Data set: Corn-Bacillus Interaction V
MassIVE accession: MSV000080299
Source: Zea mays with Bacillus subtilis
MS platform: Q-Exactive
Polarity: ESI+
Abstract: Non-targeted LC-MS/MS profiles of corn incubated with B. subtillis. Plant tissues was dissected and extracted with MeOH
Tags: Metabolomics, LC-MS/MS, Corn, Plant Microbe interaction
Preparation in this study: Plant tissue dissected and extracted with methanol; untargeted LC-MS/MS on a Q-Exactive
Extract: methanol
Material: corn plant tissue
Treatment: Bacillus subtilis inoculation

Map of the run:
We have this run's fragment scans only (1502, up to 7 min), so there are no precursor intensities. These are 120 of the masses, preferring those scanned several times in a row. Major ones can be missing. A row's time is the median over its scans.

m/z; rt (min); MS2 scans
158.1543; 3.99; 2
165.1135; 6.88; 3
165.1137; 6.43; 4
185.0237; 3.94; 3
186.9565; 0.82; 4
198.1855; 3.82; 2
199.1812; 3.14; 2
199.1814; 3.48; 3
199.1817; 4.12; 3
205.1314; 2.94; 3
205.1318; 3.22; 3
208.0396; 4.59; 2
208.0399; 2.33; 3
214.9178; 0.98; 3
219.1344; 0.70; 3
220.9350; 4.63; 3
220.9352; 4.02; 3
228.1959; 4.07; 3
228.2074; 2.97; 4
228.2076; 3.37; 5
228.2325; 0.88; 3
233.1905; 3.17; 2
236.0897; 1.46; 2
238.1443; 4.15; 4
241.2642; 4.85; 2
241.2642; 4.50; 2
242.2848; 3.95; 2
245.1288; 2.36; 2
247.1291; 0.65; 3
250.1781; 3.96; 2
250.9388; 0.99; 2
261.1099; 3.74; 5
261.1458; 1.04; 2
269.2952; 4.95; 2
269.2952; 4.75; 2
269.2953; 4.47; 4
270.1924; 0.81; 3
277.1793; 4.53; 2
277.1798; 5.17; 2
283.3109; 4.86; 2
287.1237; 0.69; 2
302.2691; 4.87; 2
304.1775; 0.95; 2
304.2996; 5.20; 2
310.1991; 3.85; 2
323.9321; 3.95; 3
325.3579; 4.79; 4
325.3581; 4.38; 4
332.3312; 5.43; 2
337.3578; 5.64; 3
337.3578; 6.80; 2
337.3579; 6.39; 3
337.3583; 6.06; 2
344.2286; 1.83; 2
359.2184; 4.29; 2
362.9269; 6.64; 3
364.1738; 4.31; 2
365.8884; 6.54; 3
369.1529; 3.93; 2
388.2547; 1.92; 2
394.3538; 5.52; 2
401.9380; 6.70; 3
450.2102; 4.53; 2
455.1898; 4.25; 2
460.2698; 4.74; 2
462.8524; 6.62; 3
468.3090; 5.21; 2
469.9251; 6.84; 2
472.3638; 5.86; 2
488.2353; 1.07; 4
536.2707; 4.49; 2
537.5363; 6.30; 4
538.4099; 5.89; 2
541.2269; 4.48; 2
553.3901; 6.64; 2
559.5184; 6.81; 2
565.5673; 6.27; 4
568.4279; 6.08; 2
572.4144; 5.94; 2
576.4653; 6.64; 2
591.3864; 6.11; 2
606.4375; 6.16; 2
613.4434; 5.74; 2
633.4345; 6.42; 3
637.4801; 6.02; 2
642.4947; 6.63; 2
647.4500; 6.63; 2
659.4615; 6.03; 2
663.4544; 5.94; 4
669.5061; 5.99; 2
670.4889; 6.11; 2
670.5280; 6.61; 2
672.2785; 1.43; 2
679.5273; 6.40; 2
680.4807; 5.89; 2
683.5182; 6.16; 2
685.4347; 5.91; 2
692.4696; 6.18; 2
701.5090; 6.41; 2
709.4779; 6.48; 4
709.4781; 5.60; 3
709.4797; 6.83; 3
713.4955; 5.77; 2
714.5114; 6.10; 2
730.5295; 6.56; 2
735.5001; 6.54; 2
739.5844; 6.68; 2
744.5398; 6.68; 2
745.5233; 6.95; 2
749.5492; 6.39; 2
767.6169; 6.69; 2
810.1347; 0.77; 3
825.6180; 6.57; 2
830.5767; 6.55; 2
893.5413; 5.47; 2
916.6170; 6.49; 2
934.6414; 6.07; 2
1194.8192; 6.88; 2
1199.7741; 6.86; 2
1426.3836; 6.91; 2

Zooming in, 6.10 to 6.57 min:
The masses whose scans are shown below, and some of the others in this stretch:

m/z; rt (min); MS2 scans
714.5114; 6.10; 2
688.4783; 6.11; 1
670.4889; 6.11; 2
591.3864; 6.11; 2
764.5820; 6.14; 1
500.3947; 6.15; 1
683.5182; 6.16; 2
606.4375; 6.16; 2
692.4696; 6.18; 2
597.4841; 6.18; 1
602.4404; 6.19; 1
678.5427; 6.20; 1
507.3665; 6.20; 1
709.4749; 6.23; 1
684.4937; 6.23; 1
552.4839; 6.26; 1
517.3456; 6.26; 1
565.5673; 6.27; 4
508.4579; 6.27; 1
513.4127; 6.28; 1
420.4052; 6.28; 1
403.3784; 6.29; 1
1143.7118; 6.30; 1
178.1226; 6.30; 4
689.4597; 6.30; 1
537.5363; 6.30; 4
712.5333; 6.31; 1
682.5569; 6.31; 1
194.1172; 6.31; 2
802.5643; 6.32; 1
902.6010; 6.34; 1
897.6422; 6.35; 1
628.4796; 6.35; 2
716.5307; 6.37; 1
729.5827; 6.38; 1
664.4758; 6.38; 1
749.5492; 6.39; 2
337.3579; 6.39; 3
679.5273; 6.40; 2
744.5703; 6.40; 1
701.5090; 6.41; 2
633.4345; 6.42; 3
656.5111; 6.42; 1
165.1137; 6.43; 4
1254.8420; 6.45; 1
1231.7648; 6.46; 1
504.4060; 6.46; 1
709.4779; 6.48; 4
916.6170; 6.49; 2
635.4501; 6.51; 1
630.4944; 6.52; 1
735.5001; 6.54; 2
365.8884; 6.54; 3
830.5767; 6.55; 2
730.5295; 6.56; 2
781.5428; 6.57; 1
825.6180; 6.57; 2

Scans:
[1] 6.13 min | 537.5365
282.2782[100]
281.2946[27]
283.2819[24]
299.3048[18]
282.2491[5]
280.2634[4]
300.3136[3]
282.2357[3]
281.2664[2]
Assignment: [M+H]+ of C34H68N2O2; a weak lead is N-[2-(hexadecanoylamino)ethyl]hexadecanamide, CCCCCCCCCCCCCCCC(=O)NCCNC(=O)CCCCCCCCCCCCCCC or something close to it.
Annotated peaks: 299.3048 C18H39N2O+; 282.2782 C18H36NO+; 281.2946 C18H37N2+; 280.2634 C18H34NO+

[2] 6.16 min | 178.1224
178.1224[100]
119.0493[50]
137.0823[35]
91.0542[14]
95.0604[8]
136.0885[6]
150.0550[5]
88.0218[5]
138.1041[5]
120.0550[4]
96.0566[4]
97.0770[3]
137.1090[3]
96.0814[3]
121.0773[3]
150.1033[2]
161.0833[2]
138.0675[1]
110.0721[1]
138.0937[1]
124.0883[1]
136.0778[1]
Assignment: The ion is C11H16NO+.
Annotated peaks: 178.1224 C11H16NO+ precursor; 136.0885 C9H12O+•; 119.0493 C8H7O+; 96.0814 C6H10N+; 91.0542 C7H7+

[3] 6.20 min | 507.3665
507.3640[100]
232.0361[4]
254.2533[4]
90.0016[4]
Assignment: The ion is C28H52NaO6+. Another ion of the same compound would help confirm this.

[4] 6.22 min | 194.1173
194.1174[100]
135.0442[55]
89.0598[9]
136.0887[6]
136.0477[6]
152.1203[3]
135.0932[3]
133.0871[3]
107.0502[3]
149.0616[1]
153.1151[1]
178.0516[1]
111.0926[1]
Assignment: The ion is C11H16NO2+.
Annotated peaks: 194.1174 C11H16NO2+ precursor; 136.0887 C9H12O+•; 135.0442 C8H7O2+; 107.0502 C7H7O+

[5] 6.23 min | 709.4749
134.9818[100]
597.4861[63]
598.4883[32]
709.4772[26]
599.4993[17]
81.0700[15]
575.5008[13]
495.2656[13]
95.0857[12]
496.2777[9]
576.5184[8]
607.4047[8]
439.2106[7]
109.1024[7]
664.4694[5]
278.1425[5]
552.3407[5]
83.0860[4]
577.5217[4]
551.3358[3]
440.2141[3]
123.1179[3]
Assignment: C38H71NaO8P+; most likely C38H71O8P as [M+Na]+. No structure assigned. Likely class: Glycerophospholipids.
Annotated peaks: 709.4772 C38H71NaO8P+ precursor; 599.4993 C37H68NaO4+; 575.5008 C35H68NaO4+; 134.9818 CH5NaO4P+; 95.0857 C7H11+; 83.0860 C6H11+; 81.0700 C6H9+

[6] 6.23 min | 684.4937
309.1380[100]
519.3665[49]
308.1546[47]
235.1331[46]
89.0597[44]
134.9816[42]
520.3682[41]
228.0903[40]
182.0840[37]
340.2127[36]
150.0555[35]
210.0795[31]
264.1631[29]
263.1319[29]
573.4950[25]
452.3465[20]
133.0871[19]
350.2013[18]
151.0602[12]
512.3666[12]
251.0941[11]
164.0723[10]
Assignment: Small ions: 89.0597 C4H9O2+. Commonly read as 89.0597 (polyethylene glycol unit), though other structures fit. No confident formula. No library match.

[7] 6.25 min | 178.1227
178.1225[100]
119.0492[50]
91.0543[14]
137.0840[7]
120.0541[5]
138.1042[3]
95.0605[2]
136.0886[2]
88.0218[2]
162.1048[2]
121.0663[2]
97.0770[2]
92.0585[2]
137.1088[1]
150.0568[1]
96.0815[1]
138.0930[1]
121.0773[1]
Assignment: The ion is C11H16NO+.
Annotated peaks: 178.1225 C11H16NO+ precursor; 137.0840 C8H11NO+•; 119.0492 C8H7O+; 91.0543 C7H7+

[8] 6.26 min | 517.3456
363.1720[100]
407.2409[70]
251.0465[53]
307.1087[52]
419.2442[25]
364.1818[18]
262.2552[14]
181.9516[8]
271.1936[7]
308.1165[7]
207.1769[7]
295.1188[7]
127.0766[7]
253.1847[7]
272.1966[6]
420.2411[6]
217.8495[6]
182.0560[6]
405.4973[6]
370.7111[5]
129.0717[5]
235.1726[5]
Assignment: C31H50O4P+; most likely C31H49O4P as [M+H]+. No structure assigned. Likely class: Organic phosphoric acids and derivatives. A better scan would help confirm this.
Annotated peaks: 363.1720 C20H28O4P+; 307.1087 C16H20O4P+; 251.0465 C12H12O4P+
Ranked candidates for C31H49O4P [M+H]+: CC(C)OP(=O)(Oc1ccc(C(C)(C)C)cc1C(C)(C)C)Oc1ccc(C(C)(C)C)cc1C(C)(C)C (in silico) (0.13); CCCOP(=O)(Oc1ccc(C(C)(C)C)cc1C(C)(C)C)Oc1ccc(C(C)(C)C)cc1C(C)(C)C (in silico) (0.06); not listed (0.81)

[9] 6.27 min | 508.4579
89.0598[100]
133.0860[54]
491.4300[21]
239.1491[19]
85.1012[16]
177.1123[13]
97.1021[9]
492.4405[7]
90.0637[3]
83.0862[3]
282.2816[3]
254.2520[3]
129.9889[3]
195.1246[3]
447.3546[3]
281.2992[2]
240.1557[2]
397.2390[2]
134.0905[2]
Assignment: [M+NH4]+ of C28H58O6; a weak lead is 2-[2-[2-[2-(2-octadecoxyethoxy)ethoxy]ethoxy]ethoxy]ethanol, CCCCCCCCCCCCCCCCCCOCCOCCOCCOCCOCCO or something close to it. Likely class: Organooxygen compounds.
Annotated peaks: 491.4300 C28H59O6+; 239.1491 C10H23O6+; 97.1021 C7H13+; 85.1012 C6H13+

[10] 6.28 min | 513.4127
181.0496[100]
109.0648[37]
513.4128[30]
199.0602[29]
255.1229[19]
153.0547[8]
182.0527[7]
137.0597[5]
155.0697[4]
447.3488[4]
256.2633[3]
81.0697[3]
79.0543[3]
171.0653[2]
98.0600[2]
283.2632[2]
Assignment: Comes out with scan 9, and together they fit one molecule, C28H58O6, as [M+NH4]+ there and [M+Na]+ here. So this ion is probably C28H58NaO6+.

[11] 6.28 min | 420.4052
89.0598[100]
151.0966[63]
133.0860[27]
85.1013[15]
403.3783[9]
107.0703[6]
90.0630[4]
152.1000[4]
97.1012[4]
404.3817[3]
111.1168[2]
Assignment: [M+NH4]+ of C24H50O4; a weak lead is 2-[2-(2-octadecoxyethoxy)ethoxy]ethanol, CCCCCCCCCCCCCCCCCCOCCOCCOCCO or something close to it. Likely class: Organooxygen compounds.
Annotated peaks: 403.3783 C24H51O4+; 151.0966 C6H15O4+; 107.0703 C4H11O3+; 85.1013 C6H13+

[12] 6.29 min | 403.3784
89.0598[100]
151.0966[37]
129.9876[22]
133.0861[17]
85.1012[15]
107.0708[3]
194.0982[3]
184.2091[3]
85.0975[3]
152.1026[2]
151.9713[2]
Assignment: Appears at about the same time as scan 11, and the two masses fit one molecule, C24H50O4, as [M+NH4]+ there and [M+H]+ here. That would make the ion C24H51O4+.
Annotated peaks: 151.0966 C6H15O4+; 85.1012 C6H13+
Ranked candidates for C24H50O4 [M+H]+: 2-[2-(2-octadecoxyethoxy)ethoxy]ethanol, CCCCCCCCCCCCCCCCCCOCCOCCOCCO (0.49); not listed (0.51)

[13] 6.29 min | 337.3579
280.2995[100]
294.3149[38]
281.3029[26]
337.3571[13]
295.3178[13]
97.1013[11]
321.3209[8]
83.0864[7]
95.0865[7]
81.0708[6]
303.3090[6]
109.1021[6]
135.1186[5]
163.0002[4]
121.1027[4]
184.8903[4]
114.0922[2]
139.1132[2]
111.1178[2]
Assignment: Small ions: 97.1013 C7H13+. Formula candidates: C22H45N2+, score 0.16. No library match.

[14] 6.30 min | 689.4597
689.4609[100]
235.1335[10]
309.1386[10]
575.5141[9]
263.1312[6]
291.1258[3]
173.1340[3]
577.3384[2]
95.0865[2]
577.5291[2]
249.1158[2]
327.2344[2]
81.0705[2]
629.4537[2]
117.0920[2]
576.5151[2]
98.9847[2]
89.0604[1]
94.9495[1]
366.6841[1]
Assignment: Small ions: 89.0604 C4H9O2+, 81.0705 C6H9+. No confident formula. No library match.

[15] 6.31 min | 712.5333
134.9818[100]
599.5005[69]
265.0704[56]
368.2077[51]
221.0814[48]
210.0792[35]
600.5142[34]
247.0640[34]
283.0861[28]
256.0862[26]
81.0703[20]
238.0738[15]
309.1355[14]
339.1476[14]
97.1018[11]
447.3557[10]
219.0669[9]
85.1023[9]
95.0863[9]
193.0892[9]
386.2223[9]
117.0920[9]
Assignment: Small ions: 97.1018 C7H13+, 95.0863 C7H11+, 81.0703 C6H9+. No confident formula. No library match.

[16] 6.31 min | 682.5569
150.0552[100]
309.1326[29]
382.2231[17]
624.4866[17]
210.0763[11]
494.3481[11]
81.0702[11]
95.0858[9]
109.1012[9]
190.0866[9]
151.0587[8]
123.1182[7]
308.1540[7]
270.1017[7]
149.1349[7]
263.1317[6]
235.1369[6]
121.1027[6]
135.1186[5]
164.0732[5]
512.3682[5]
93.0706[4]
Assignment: Tentative composition C47H72NO2+.
Annotated peaks: 190.0866 C11H12NO2+; 150.0552 C8H8NO2+; 109.1012 C8H13+; 95.0858 C7H11+; 81.0702 C6H9+
Ranked candidates for C47H71NO2 [M+H]+: CC(C)=CCCC(C)=CCCC(C)=CCCC(C)=CCCC(C)=CCCC(C)=CCCC(C)=CCCC(C)=CCc1cc(C(=O)O)ccc1N (0.21); not listed (0.79)

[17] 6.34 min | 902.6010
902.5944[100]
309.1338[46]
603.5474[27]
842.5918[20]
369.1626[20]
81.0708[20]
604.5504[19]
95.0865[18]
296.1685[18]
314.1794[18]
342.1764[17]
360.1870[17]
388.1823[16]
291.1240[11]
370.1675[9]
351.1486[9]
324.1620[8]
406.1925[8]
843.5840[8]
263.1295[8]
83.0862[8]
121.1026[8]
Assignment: Small ions: 83.0862 C6H11+. No confident formula. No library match.

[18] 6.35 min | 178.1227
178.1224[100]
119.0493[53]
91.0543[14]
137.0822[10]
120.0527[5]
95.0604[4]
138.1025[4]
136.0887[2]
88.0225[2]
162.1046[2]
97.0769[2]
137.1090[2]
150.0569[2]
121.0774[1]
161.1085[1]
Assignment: The ion is C11H16NO+.
Annotated peaks: 178.1224 C11H16NO+ precursor; 119.0493 C8H7O+; 91.0543 C7H7+

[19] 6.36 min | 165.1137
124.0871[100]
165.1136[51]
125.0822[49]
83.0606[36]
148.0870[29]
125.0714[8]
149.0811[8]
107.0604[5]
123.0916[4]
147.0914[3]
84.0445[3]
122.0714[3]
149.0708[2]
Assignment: The ion is C8H13N4+.
Annotated peaks: 165.1136 C8H13N4+ precursor; 148.0870 C8H10N3+; 125.0822 C5H9N4+; 124.0871 C6H10N3+; 123.0916 C7H11N2+; 107.0604 C6H7N2+; 83.0606 C4H7N2+

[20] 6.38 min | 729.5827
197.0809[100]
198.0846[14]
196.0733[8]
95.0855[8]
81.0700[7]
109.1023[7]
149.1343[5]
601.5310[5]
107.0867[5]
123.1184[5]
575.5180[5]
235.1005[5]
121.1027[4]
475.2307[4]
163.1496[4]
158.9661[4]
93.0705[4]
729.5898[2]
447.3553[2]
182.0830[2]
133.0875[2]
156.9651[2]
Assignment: Small ions: 95.0855 C7H11+, 81.0700 C6H9+. No confident formula. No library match.

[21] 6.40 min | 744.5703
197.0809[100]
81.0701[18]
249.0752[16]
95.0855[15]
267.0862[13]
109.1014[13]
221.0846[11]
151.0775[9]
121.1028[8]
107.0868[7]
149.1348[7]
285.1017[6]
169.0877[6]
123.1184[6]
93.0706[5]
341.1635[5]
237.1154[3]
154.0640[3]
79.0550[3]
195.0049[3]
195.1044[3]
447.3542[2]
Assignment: Small ions: 109.1014 C8H13+, 95.0855 C7H11+, 81.0701 C6H9+. No confident formula. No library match.

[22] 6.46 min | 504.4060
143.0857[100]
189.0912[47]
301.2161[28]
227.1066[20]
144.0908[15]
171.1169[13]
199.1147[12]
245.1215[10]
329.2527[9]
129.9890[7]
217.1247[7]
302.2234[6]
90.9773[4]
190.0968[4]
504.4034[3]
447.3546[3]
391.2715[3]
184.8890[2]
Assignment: Tentative composition C31H54NO4+.
Annotated peaks: 504.4034 C31H54NO4+ precursor; 301.2161 C20H29O2+; 227.1066 C15H15O2+; 189.0912 C12H13O2+; 171.1169 C13H15+; 143.0857 C11H11+

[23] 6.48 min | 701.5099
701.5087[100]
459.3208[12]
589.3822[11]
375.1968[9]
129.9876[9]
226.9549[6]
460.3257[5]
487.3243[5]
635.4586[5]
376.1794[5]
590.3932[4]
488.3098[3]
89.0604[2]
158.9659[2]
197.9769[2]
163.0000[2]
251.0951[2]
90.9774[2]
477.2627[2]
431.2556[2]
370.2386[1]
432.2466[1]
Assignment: Small ions: 89.0604 C4H9O2+. Commonly read as 89.0604 (polyethylene glycol unit), though other structures fit. No confident formula. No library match.

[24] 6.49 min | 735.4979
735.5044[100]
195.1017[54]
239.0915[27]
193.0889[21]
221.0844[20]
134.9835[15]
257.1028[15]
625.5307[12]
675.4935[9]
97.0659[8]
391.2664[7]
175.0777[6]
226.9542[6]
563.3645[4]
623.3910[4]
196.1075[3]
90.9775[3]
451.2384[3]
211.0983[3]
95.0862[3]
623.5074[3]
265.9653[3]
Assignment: Small ions: 95.0862 C7H11+. No confident formula. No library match.

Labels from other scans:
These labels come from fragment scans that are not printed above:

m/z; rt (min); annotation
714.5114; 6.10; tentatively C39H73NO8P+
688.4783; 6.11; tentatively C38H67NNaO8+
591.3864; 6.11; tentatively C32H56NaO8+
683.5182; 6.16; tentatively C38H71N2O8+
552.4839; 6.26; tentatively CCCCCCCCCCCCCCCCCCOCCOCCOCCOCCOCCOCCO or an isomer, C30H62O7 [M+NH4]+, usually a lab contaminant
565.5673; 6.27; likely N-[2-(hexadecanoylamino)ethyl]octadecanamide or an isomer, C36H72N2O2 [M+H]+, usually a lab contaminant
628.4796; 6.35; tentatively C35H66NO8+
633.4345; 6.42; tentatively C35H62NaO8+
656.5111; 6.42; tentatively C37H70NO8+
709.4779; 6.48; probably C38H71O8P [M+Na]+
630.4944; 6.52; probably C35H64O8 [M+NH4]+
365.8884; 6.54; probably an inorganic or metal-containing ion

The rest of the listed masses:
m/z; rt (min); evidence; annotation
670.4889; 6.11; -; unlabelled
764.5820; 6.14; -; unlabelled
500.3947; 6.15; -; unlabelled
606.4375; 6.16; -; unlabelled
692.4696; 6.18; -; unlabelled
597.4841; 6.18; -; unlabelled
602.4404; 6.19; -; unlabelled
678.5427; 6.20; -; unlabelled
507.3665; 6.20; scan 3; probably C28H52NaO6+
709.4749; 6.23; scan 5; probably C38H71O8P [M+Na]+
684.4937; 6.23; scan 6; unlabelled
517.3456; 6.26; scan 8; probably C31H49O4P [M+H]+
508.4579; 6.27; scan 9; tentatively 2-[2-[2-[2-(2-octadecoxyethoxy)ethoxy]ethoxy]ethoxy]ethanol or an isomer, C28H58O6 [M+NH4]+, usually a lab contaminant
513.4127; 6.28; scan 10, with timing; probably [M+Na]+ of the molecule that gives 508.4579 (C28H58O6), usually a lab contaminant
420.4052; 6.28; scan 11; tentatively 2-[2-(2-octadecoxyethoxy)ethoxy]ethanol or an isomer, C24H50O4 [M+NH4]+, usually a lab contaminant
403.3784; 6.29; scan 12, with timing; probably [M+H]+ of the molecule that gives 420.4052 (tentatively 2-[2-(2-octadecoxyethoxy)ethoxy]ethanol or an isomer), usually a lab contaminant
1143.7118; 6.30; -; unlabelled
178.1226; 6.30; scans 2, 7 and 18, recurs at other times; C11H16NO+ (perhaps background, or a peak's tail)
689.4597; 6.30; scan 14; unlabelled
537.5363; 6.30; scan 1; tentatively N-[2-(hexadecanoylamino)ethyl]hexadecanamide or an isomer, C34H68N2O2 [M+H]+, usually a lab contaminant
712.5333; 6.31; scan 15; unlabelled
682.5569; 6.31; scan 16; tentatively C47H72NO2+
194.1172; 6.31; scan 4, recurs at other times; C11H16NO2+ (perhaps background, or a peak's tail)
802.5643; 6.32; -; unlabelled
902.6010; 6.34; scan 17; unlabelled
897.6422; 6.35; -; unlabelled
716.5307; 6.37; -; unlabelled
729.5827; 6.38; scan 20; unlabelled
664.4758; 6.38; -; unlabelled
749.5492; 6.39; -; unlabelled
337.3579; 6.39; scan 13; unlabelled
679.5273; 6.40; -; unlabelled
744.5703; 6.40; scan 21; unlabelled
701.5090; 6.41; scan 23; unlabelled
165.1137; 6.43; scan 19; C8H13N4+
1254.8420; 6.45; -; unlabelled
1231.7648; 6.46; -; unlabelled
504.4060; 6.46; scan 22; tentatively C31H54NO4+
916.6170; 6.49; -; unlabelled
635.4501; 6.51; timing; probably [M+Na]+ of the molecule that gives 630.4944 (C35H64O8)
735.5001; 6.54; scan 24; unlabelled
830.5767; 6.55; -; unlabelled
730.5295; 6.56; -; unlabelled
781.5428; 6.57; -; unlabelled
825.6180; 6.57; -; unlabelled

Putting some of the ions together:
- At 6.27 min, 2 masses probably come from one molecule, tentatively 2-[2-[2-[2-(2-octadecoxyethoxy)ethoxy]ethoxy]ethoxy]ethanol or an isomer (C28H58O6), usually a lab contaminant: 508.4579 [M+NH4]+ and 513.4127 [M+Na]+.
- At 6.28 min, 2 masses probably come from one molecule, tentatively 2-[2-(2-octadecoxyethoxy)ethoxy]ethanol or an isomer (C24H50O4), usually a lab contaminant: 420.4052 [M+NH4]+ and 403.3784 [M+H]+.
- At 6.52 min, 2 masses probably come from one molecule, C35H64O8: 630.4944 [M+NH4]+ and 635.4501 [M+Na]+.